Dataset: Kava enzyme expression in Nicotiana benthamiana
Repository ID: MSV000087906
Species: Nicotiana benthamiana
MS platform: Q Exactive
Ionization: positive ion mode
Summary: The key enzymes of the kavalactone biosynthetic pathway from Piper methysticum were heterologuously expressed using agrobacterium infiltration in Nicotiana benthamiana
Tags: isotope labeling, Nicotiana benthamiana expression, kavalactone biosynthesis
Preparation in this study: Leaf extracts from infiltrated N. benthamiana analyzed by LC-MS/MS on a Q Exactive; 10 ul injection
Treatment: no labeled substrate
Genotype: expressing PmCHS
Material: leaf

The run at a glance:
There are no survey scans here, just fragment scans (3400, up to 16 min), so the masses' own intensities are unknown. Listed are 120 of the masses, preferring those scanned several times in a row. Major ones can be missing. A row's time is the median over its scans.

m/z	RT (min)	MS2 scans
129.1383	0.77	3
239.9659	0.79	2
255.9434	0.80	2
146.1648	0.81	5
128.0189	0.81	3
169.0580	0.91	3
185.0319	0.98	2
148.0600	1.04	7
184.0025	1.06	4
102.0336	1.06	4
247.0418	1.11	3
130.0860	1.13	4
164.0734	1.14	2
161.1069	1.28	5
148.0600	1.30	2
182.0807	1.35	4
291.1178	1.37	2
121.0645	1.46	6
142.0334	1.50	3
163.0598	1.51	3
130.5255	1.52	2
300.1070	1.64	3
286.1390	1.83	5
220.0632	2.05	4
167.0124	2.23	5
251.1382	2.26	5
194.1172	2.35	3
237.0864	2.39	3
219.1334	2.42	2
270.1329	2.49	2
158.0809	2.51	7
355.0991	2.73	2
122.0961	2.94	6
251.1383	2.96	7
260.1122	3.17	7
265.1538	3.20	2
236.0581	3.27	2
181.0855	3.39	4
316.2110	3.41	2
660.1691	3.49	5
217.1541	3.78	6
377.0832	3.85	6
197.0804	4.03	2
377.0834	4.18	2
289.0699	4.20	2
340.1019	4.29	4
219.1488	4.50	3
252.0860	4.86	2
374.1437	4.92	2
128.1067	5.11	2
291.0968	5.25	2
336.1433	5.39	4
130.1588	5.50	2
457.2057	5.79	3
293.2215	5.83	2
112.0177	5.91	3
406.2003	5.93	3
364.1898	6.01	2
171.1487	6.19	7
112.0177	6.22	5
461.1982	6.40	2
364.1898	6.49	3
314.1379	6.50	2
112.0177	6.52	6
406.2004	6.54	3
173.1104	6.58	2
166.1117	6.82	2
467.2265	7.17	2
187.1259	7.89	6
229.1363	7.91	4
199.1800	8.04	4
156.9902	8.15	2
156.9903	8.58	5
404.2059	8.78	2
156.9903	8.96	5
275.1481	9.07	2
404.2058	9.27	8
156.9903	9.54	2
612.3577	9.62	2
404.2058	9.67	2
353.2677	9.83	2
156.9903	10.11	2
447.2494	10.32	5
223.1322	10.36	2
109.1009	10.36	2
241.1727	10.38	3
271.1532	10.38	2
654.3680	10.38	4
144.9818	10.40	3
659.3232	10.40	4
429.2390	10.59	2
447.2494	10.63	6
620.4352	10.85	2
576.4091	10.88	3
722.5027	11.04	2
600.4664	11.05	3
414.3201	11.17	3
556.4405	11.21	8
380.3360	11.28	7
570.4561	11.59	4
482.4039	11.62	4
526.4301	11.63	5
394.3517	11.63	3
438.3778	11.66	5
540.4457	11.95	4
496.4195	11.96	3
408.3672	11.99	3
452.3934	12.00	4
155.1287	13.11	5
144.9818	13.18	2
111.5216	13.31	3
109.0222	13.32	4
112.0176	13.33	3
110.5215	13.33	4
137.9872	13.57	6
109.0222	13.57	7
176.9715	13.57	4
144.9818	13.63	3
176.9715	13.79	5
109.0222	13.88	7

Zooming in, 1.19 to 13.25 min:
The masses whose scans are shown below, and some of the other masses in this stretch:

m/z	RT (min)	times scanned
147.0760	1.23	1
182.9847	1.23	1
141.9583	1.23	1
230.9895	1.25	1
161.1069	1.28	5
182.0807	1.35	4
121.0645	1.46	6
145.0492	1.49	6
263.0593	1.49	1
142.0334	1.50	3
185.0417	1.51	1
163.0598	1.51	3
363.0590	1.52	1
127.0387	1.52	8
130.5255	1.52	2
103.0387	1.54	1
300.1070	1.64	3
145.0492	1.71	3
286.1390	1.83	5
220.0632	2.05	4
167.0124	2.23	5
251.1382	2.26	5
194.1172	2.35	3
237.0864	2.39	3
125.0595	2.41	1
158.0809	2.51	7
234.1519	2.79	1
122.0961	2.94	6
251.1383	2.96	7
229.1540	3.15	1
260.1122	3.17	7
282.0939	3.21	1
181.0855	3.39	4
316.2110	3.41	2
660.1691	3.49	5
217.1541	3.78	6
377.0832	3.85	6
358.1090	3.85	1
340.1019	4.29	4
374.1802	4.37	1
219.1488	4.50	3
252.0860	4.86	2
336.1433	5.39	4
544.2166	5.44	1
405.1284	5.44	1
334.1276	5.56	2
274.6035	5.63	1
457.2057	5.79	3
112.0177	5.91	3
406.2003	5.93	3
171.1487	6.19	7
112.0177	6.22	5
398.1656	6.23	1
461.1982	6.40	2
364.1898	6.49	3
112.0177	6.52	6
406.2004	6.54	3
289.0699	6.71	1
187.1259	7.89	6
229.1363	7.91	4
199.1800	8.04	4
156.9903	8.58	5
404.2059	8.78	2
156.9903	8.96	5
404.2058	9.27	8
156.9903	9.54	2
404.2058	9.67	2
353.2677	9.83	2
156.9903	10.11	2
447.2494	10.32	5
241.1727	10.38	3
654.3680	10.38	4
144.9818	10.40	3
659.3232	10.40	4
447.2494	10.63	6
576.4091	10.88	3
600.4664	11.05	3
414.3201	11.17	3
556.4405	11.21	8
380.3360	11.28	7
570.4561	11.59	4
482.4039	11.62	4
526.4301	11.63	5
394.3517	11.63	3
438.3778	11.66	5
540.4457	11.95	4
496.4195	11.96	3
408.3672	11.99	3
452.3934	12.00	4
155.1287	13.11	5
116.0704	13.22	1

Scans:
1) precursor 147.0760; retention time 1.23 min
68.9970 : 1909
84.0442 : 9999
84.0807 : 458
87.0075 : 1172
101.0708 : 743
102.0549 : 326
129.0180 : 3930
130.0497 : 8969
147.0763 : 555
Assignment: [M+H]+ of C5H10N2O3, probably Glutamine, NC(=O)CCC(N)C(=O)O. (p = 0.82). Class: Carboxylic acids and derivatives.
Peak assignments: 147.0763: C5H11N2O3+ precursor; 130.0497: C5H8NO3+ loss of NH3; 101.0708: C4H9N2O+ loss of CH2O2; 87.0075: C3H3O3+ loss of C2H8N2; 84.0442: C4H6NO+ loss of CH5NO2; 68.9970: C3HO2+
Possible structures for C5H10N2O3 [M+H]+ (probability): 0.82 Glutamine, NC(=O)CCC(N)C(=O)O; 0.04 [(1R)-1,4-diamino-4-oxobutyl] formate, NC(=O)CCC(N)OC=O; 0.14 other

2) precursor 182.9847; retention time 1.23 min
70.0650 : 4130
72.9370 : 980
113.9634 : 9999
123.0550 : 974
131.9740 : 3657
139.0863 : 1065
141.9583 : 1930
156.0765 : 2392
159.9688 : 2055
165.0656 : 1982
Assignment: Likely inorganic or metal-containing ion. A better scan would help confirm this. (p = 0.78)

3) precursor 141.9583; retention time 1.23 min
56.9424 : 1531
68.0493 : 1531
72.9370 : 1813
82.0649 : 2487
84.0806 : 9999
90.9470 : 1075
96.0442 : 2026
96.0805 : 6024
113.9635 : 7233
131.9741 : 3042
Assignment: Likely iron adduct ion: FeC3H4NO2+. (p = 0.92)

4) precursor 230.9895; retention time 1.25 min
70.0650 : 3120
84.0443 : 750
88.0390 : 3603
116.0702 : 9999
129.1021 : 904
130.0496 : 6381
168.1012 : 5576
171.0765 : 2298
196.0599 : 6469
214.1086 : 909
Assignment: Formula: undetermined. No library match.

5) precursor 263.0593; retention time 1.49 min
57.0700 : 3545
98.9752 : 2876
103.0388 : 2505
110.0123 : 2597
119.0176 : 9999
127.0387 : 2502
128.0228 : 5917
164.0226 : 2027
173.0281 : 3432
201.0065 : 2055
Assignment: Small ions: 127.0387 C6H7O3+, 103.0388 C4H7O3+, 57.0700 C4H9+. Formula: undetermined. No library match.

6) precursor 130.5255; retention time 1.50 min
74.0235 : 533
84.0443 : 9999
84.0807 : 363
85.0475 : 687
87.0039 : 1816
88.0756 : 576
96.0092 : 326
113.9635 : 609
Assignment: Formula: undetermined. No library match.

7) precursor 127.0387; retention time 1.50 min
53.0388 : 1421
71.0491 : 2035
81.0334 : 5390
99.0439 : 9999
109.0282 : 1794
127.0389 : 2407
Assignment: The ion is C6H7O3+. (p = 1.00).
Peak assignments: 127.0389: C6H7O3+ precursor; 109.0282: C6H5O2+ loss of H2O; 99.0439: C5H7O2+ loss of CO; 81.0334: C5H5O+ loss of CH2O2; 71.0491: C4H7O+ loss of C2O2; 53.0388: C4H5+ loss of C2H2O3

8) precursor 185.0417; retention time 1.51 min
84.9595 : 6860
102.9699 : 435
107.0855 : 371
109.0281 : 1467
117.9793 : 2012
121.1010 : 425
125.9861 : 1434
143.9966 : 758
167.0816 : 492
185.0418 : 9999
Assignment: The ion is C6H10NaO5+. Another ion of the same compound would help confirm this.

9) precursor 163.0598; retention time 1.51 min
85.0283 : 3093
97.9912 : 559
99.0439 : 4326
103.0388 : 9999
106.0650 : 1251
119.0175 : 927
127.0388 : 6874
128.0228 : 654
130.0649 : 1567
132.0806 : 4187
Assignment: The ion is C6H11O5+. (p = 1.00).
Peak assignments: 127.0388: C6H7O3+ loss of 2 H2O; 103.0388: C4H7O3+ loss of C2H4O2; 99.0439: C5H7O2+ loss of CH2O2 + H2O; 85.0283: C4H5O2+ loss of C2H6O3

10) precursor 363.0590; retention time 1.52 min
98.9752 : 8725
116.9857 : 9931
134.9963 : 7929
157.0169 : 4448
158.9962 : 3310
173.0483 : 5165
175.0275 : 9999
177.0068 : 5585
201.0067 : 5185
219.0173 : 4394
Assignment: Likely calcium adduct ion: CaC12H19O10+. (p = 0.77)

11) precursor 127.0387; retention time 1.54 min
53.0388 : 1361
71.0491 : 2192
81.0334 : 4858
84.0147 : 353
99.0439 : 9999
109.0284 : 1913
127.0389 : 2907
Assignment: The ion is C6H7O3+. (p = 1.00).
Peak assignments: 127.0389: C6H7O3+ precursor; 109.0284: C6H5O2+ loss of H2O; 99.0439: C5H7O2+ loss of CO; 81.0334: C5H5O+ loss of CH2O2; 71.0491: C4H7O+ loss of C2O2; 53.0388: C4H5+ loss of C2H2O3

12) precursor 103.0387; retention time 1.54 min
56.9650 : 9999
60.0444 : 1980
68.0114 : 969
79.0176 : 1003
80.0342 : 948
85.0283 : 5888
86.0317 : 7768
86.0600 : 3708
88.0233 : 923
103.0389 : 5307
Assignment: Best ion formula, uncertain: C4H7O3+. This spectrum alone may not be enough to confirm it. Much of the strong signal is not assigned to this ion.

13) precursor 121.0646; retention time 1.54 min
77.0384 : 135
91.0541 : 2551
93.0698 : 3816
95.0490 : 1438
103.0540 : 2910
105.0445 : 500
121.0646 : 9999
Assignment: The ion is C8H9O+. (p = 1.00).
Peak assignments: 121.0646: C8H9O+ precursor; 103.0540: C8H7+ loss of H2O; 95.0490: C6H7O+ loss of C2H2; 93.0698: C7H9+ loss of CO; 91.0541: C7H7+ loss of CH2O

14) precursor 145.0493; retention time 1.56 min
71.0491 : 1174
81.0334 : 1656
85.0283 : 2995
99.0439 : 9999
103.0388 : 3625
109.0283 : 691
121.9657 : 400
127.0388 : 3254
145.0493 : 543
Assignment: Level 3: related to the [M+H]+ ion of 4-Hydroxy-6-methyl-2-pyrone, Cc1cc(O)cc(=O)o1, with +H2O (+18.0106 Da). (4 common, 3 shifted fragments) Ion formula C6H9O4+. Reads as water added: a hydrated form, or a less dehydrated ion of the same compound. The scaffold is a hypothesis.
Peak assignments: 145.0493: C6H9O4+ precursor; 127.0388: C6H7O3+ loss of H2O; 109.0283: C6H5O2+ loss of 2 H2O; 103.0388: C4H7O3+ loss of C2H2O; 99.0439: C5H7O2+ loss of CH2O2; 85.0283: C4H5O2+ loss of C2H4O2; 81.0334: C5H5O+ loss of CH2O2 + H2O; 71.0491: C4H7O+ loss of C2H2O3

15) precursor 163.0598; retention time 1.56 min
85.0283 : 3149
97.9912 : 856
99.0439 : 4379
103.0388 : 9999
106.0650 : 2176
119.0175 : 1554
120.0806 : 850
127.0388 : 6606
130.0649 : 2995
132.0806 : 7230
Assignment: The ion is C6H11O5+. (p = 1.00).
Peak assignments: 127.0388: C6H7O3+ loss of 2 H2O; 103.0388: C4H7O3+ loss of C2H4O2; 99.0439: C5H7O2+ loss of CH2O2 + H2O; 85.0283: C4H5O2+ loss of C2H6O3

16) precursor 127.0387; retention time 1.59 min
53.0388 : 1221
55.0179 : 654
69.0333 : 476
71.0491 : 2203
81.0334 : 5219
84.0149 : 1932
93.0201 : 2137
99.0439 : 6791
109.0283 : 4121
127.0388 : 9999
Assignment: The ion is C6H7O3+. (p = 1.00).
Peak assignments: 127.0388: C6H7O3+ precursor; 109.0283: C6H5O2+ loss of H2O; 99.0439: C5H7O2+ loss of CO; 81.0334: C5H5O+ loss of CH2O2; 71.0491: C4H7O+ loss of C2O2; 69.0333: C4H5O+ loss of C2H2O2; 55.0179: C3H3O+ loss of C3H4O2; 53.0388: C4H5+ loss of C2H2O3

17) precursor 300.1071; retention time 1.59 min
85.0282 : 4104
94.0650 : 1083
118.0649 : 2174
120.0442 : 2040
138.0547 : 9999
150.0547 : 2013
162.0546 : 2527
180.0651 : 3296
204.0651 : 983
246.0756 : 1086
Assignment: C13H17NO7, [M+H]+: N-(4-carboxyphenyl)hexopyranosylamine or an isomer (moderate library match). O=C(O)c1ccc(NC2OC(CO)C(O)C(O)C2O)cc1. Class: Benzenoids / Benzene and substituted derivatives.
Peak assignments: 246.0756: C13H12NO4+ loss of 3 H2O; 204.0651: C11H10NO3+; 180.0651: C9H10NO3+; 162.0546: C9H8NO2+; 150.0547: C8H8NO2+; 138.0547: C7H8NO2+; 120.0442: C7H6NO+; 118.0649: C8H8N+; 85.0282: C4H5O2+

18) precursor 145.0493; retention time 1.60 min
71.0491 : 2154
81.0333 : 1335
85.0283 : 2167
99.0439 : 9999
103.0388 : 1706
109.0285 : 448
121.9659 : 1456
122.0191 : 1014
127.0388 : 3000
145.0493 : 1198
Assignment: The ion is C6H9O4+. (p = 1.00).
Peak assignments: 145.0493: C6H9O4+ precursor; 127.0388: C6H7O3+ loss of H2O; 109.0285: C6H5O2+ loss of 2 H2O; 103.0388: C4H7O3+ loss of C2H2O; 99.0439: C5H7O2+ loss of CH2O2; 85.0283: C4H5O2+ loss of C2H4O2; 81.0333: C5H5O+ loss of CH2O2 + H2O; 71.0491: C4H7O+ loss of C2H2O3

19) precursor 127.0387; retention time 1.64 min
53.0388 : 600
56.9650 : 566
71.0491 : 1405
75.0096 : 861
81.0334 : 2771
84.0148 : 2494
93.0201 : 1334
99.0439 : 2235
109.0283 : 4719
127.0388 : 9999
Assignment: The ion is C6H7O3+. (p = 1.00).
Peak assignments: 127.0388: C6H7O3+ precursor; 109.0283: C6H5O2+ loss of H2O; 99.0439: C5H7O2+ loss of CO; 81.0334: C5H5O+ loss of CH2O2; 71.0491: C4H7O+ loss of C2O2; 53.0388: C4H5+ loss of C2H2O3

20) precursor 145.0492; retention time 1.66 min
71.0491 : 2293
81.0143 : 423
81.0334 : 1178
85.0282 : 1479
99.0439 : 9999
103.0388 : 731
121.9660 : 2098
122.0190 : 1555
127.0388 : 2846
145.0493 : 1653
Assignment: The ion is C6H9O4+. (p = 1.00).
Peak assignments: 145.0493: C6H9O4+ precursor; 127.0388: C6H7O3+ loss of H2O; 103.0388: C4H7O3+ loss of C2H2O; 99.0439: C5H7O2+ loss of CH2O2; 85.0282: C4H5O2+ loss of C2H4O2; 81.0334: C5H5O+ loss of CH2O2 + H2O; 71.0491: C4H7O+ loss of C2H2O3

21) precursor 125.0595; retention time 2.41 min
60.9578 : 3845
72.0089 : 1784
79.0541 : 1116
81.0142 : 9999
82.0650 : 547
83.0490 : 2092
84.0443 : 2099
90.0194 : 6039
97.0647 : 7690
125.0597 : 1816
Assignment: Best ion formula, uncertain: C7H9O2+.

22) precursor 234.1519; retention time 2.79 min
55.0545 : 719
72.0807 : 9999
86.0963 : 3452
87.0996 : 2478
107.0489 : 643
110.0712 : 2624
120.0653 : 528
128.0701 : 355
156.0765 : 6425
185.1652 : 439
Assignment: Small ions: 86.0963 C5H12N+, 72.0807 C4H10N+, 55.0545 C4H7+. Often a marker: 86.0963 (leucine or isoleucine immonium); isomers are possible. Formula: undetermined. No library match.

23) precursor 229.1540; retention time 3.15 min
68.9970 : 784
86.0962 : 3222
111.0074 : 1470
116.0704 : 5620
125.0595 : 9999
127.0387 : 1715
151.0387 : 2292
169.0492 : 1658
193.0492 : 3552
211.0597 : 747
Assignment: Best ion formula, uncertain: C11H21N2O3+. (p = 0.55).
Peak assignments: 127.0387: C6H7O3+; 125.0595: C7H9O2+; 116.0704: C5H10NO2+; 111.0074: C5H3O3+; 86.0962: C5H12N+; 68.9970: C3HO2+

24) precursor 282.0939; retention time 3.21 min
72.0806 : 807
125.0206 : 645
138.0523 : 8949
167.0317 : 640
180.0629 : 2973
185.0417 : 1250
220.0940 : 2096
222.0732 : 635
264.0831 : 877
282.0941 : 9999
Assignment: Likely formula C11H17NO6 ([M+Na]+, ion C11H17NNaO6+). (p = 0.86). Class: Carboxylic acids and derivatives. Another ion of the same compound would help confirm this.
Peak assignments: 282.0941: C11H17NNaO6+ precursor; 264.0831: C11H15NNaO5+ loss of H2O; 222.0732: C9H13NNaO4+ loss of C2H4O2; 220.0940: C10H15NNaO3+ loss of CH2O3; 185.0417: C6H10NaO5+ loss of C5H7NO; 180.0629: C7H11NNaO3+; 167.0317: C6H8NaO4+; 138.0523: C5H9NNaO2+; 125.0206: C4H6NaO3+; 72.0806: C4H10N+

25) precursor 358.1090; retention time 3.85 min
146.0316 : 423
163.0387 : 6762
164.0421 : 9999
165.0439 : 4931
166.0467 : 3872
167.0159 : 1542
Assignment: Formula: undetermined. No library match.

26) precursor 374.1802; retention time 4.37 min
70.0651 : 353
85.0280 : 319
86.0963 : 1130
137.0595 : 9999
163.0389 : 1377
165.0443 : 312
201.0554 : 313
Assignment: Tentatively Zingerone I(2)-glucopyranoside, COc1cc(CCC(C)=O)ccc1OC1OC(CO)C(O)C(O)C1O or a related isomer (C17H24O8, [M+NH4]+). (p = 0.63). Class: Organooxygen compounds.
Peak assignments: 163.0389: C9H7O3+; 137.0595: C8H9O2+

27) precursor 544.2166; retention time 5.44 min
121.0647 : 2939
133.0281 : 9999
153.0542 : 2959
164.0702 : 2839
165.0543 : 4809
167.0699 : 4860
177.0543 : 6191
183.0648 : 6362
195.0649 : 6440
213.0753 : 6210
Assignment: Best ion formula, uncertain: C28H34NO10+. (p = 0.74).
Peak assignments: 213.0753: C10H13O5+; 195.0649: C10H11O4+; 183.0648: C9H11O4+; 177.0543: C10H9O3+; 167.0699: C9H11O3+; 165.0543: C9H9O3+; 164.0702: C9H10NO2+; 153.0542: C8H9O3+; 133.0281: C8H5O2+; 121.0647: C8H9O+

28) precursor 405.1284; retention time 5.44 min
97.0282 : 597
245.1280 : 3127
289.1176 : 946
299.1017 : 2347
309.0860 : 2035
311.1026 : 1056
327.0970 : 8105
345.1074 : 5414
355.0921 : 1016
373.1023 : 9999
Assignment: Likely formula C19H20N2O8 ([M+H]+, ion C19H21N2O8+). (p = 0.86).
Peak assignments: 373.1023: C18H17N2O7+ loss of CH4O; 355.0921: C18H15N2O6+; 345.1074: C17H17N2O6+ loss of C2H4O2; 327.0970: C17H15N2O5+ loss of C2H6O3; 311.1026: C17H15N2O4+ loss of C2H6O4; 309.0860: C17H13N2O4+; 299.1017: C16H15N2O4+; 289.1176: C15H17N2O4+; 245.1280: C14H17N2O2+; 97.0282: C5H5O2+

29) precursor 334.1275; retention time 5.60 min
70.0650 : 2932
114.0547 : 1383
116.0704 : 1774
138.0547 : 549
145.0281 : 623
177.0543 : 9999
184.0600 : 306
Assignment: Likely formula C17H19NO6 ([M+H]+, ion C17H20NO6+). (p = 0.99).
Peak assignments: 177.0543: C10H9O3+; 145.0281: C9H5O2+; 138.0547: C7H8NO2+; 116.0704: C5H10NO2+; 114.0547: C5H8NO2+; 70.0650: C4H8N+
Possible structures for C17H19NO6 [M+H]+ (probability): 0.14 COc1cc(C=CC(=O)CC(=O)N2CCCC2C(=O)O)ccc1O (in silico); 0.86 other

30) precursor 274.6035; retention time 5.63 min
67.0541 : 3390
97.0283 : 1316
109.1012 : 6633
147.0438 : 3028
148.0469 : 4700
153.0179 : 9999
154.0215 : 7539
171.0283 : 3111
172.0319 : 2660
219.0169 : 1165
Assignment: Small ions: 67.0541 C5H7+. Formula: undetermined. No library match.

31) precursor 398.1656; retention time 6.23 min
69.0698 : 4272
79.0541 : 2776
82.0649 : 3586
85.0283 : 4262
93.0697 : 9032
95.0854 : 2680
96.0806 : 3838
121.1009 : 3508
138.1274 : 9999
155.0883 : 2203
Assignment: Tentatively 8-methylthiooctylglucosinolate, CSCCCCCCCCC(=NO)SC1OC(CO)C(O)C(O)C1O or a related isomer (C16H31NO6S2, [M+H]+). (p = 0.63). Class: Organooxygen compounds.
Peak assignments: 155.0883: C9H15S+; 138.1274: C9H16N+; 121.1009: C9H13+; 96.0806: C6H10N+; 95.0854: C7H11+; 93.0697: C7H9+; 85.0283: C4H5O2+; 82.0649: C5H8N+; 79.0541: C6H7+; 69.0698: C5H9+
Possible structures for C16H31NO6S2 [M+H]+ (probability): 0.32 8-methylthiooctylglucosinolate, CSCCCCCCCCC(=NO)SC1OC(CO)C(O)C(O)C1O; 0.68 other

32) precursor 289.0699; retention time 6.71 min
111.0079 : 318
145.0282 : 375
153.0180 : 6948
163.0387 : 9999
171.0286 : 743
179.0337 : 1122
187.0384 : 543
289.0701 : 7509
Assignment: [M+H]+ of C15H12O6; probably Eriodictyol, O=C1CC(c2ccc(O)c(O)c2)Oc2cc(O)cc(O)c21 or a near isomer. (p = 0.89).
Peak assignments: 289.0701: C15H13O6+ precursor; 187.0384: C11H7O3+; 179.0337: C9H7O4+; 171.0286: C7H7O5+; 163.0387: C9H7O3+; 153.0180: C7H5O4+
Possible structures for C15H12O6 [M+H]+ (probability): 0.24 Eriodictyol, O=C1CC(c2ccc(O)c(O)c2)Oc2cc(O)cc(O)c21; 0.22 2',3,4,4',6'-pentahydroxychalcone, O=C(C=Cc1ccc(O)c(O)c1)c1c(O)cc(O)cc1O; 0.54 other

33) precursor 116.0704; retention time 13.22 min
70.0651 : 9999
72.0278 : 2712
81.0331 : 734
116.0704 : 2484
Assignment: [M+H]+ of C5H9NO2, probably Proline, O=C(O)C1CCCN1. (p = 0.88). Class: Carboxylic acids and derivatives.
Peak assignments: 116.0704: C5H10NO2+ precursor; 81.0331: C5H5O+ loss of H2O + NH3; 70.0651: C4H8N+ pyrrolinium (proline/pyrrolidine immonium)
Possible structures for C5H9NO2 [M+H]+ (probability): 0.88 Proline, O=C(O)C1CCCN1; 0.12 other

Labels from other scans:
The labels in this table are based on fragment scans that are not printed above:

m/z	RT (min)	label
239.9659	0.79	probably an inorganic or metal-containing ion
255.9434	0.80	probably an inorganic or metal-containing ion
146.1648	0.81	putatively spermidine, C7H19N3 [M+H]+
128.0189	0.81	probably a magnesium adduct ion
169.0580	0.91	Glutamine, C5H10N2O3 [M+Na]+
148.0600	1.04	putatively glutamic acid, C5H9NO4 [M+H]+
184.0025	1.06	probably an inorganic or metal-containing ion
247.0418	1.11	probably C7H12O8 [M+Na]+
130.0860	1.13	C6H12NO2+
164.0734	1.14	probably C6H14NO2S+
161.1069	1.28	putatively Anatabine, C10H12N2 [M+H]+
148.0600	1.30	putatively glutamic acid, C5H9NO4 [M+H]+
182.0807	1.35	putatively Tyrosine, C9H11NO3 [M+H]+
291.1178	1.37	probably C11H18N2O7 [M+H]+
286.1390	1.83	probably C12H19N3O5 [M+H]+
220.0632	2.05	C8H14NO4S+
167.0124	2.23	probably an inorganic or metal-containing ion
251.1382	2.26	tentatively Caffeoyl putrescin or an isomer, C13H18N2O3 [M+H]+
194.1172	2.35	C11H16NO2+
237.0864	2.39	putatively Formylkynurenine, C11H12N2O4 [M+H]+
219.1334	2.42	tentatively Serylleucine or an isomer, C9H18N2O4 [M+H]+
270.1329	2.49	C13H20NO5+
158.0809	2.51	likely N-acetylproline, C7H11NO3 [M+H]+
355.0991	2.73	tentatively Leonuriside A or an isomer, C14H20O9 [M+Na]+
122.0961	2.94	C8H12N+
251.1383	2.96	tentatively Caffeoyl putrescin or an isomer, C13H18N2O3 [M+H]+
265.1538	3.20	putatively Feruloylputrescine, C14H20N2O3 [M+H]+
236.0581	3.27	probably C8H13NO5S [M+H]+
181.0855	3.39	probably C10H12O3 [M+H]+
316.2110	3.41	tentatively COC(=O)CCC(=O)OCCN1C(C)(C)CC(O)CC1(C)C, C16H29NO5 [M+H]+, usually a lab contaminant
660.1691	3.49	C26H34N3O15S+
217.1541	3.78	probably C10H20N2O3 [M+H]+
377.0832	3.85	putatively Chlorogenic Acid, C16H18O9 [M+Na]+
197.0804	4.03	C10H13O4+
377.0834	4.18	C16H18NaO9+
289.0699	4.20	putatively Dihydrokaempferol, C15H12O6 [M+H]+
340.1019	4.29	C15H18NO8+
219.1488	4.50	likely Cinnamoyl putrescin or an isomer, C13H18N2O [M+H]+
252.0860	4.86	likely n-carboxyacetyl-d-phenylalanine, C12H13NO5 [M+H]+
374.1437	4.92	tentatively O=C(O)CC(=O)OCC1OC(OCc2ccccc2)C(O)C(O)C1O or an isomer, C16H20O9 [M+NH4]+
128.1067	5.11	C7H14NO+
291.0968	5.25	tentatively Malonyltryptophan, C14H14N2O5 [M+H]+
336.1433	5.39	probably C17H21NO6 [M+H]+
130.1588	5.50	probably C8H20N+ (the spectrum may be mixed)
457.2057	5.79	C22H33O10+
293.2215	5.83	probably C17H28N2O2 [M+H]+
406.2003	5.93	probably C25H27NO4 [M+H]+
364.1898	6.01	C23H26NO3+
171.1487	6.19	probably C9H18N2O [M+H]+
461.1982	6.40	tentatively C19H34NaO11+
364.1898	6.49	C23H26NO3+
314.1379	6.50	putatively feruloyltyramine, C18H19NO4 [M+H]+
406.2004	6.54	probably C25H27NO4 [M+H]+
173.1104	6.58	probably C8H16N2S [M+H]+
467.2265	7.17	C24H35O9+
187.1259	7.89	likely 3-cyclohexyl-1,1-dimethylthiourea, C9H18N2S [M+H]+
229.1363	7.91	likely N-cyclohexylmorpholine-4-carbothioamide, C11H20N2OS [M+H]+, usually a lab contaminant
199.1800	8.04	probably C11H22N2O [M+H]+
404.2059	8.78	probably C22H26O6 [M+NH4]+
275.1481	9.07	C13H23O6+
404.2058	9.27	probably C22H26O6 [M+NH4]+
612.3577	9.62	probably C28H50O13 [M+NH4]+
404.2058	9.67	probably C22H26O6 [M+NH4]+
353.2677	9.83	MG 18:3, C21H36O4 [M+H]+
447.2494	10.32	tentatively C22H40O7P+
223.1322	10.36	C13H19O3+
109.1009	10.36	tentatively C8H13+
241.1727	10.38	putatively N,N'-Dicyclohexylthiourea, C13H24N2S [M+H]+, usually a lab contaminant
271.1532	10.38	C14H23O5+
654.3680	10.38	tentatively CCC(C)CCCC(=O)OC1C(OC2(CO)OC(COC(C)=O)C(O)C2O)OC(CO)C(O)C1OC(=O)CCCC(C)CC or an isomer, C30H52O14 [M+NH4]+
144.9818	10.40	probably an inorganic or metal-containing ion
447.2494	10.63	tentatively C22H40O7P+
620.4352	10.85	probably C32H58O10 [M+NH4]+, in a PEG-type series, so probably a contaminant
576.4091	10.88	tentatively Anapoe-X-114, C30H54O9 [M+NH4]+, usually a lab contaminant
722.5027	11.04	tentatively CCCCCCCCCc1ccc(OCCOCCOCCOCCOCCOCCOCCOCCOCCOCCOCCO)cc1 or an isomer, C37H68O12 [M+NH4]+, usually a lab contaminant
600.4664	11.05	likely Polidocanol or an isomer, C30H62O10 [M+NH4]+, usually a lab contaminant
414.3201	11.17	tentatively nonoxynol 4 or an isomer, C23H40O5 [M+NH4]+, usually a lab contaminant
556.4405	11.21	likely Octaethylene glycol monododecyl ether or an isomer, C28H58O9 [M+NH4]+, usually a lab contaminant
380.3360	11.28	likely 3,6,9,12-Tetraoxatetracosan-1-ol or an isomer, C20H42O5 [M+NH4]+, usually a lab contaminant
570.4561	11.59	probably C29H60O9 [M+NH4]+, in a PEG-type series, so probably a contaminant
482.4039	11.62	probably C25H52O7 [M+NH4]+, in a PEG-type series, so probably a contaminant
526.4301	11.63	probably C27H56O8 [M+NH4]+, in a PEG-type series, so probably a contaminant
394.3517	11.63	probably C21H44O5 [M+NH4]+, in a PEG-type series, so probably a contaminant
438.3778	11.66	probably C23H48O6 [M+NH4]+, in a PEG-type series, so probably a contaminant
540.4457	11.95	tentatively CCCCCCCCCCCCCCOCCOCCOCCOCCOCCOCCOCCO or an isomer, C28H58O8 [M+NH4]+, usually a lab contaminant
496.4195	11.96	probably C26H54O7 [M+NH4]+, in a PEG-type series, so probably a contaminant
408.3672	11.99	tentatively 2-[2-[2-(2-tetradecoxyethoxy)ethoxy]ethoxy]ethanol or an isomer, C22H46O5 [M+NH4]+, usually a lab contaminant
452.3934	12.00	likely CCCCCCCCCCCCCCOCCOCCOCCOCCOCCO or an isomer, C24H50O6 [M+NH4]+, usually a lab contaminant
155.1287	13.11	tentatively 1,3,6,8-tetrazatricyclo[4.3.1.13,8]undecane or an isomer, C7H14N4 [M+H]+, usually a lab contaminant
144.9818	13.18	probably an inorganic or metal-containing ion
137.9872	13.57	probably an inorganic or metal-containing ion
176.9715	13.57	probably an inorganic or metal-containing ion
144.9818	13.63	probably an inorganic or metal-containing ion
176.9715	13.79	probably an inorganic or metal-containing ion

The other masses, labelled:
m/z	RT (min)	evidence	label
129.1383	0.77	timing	probably [M+H-NH3]+ of the molecule that gives 146.1648 (putatively spermidine)
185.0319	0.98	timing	probably [M+K]+ of the molecule that gives 169.0580 (Glutamine)
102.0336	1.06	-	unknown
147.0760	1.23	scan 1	likely Glutamine, C5H10N2O3 [M+H]+
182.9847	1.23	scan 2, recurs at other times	probably an inorganic or metal-containing ion (perhaps background, or a peak's tail)
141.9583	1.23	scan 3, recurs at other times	probably an iron adduct ion (perhaps background, or a peak's tail)
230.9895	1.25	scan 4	unknown
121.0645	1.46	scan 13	C8H9O+
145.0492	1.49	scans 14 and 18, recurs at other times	C6H9O4+ (perhaps background, or a peak's tail)
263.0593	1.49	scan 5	unknown
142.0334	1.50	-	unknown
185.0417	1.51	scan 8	probably C6H10NaO5+
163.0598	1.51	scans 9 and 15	C6H11O5+
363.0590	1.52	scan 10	probably a calcium adduct ion
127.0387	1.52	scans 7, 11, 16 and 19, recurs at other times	C6H7O3+ (perhaps background, or a peak's tail)
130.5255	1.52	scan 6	unknown
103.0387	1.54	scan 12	tentatively C4H7O3+ (the spectrum may be mixed)
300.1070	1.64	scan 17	tentatively N-(4-carboxyphenyl)hexopyranosylamine or an isomer, C13H17NO7 [M+H]+
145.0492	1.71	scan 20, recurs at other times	C6H9O4+ (perhaps background, or a peak's tail)
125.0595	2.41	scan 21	tentatively C7H9O2+
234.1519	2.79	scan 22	unknown
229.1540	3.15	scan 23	tentatively C11H21N2O3+
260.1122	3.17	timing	probably [M+H]+ of the molecule that gives 282.0939 (C11H17NO6)
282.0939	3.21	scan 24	probably C11H17NO6 [M+Na]+
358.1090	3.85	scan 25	unknown
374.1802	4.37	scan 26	tentatively Zingerone I(2)-glucopyranoside or an isomer, C17H24O8 [M+NH4]+
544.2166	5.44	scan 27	tentatively C28H34NO10+
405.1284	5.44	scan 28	probably C19H20N2O8 [M+H]+
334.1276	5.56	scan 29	probably C17H19NO6 [M+H]+
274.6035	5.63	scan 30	unknown
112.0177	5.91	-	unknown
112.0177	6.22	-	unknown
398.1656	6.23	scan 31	tentatively 8-methylthiooctylglucosinolate or an isomer, C16H31NO6S2 [M+H]+
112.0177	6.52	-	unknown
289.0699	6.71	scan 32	likely Eriodictyol or an isomer, C15H12O6 [M+H]+
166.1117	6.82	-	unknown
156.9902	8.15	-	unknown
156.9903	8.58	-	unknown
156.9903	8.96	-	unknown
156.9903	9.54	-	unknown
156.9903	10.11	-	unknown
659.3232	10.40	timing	probably [M+Na]+ of the molecule that gives 654.3680 (C30H52O14)
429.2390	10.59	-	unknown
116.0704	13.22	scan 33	likely Proline, C5H9NO2 [M+H]+
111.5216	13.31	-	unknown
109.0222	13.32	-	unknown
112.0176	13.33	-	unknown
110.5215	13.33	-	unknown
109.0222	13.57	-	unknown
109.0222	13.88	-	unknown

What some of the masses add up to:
- At 0.81 min, 2 masses probably come from one molecule, putatively spermidine (C7H19N3): 146.1648 [M+H]+ and 129.1383 [M+H-NH3]+.
- At 0.91 min, 2 masses probably come from one molecule, Glutamine (C5H10N2O3): 169.0580 [M+Na]+ and 185.0319 [M+K]+.
- At 3.21 min, 2 masses probably come from one molecule, C11H17NO6: 282.0939 [M+Na]+ and 260.1122 [M+H]+.
- At 10.38 min, 2 masses probably come from one molecule, tentatively CCC(C)CCCC(=O)OC1C(OC2(CO)OC(COC(C)=O)C(O)C2O)OC(CO)C(O)C1OC(=O)CCCC(C)CC or an isomer (C30H52O14): 654.3680 [M+NH4]+ and 659.3232 [M+Na]+.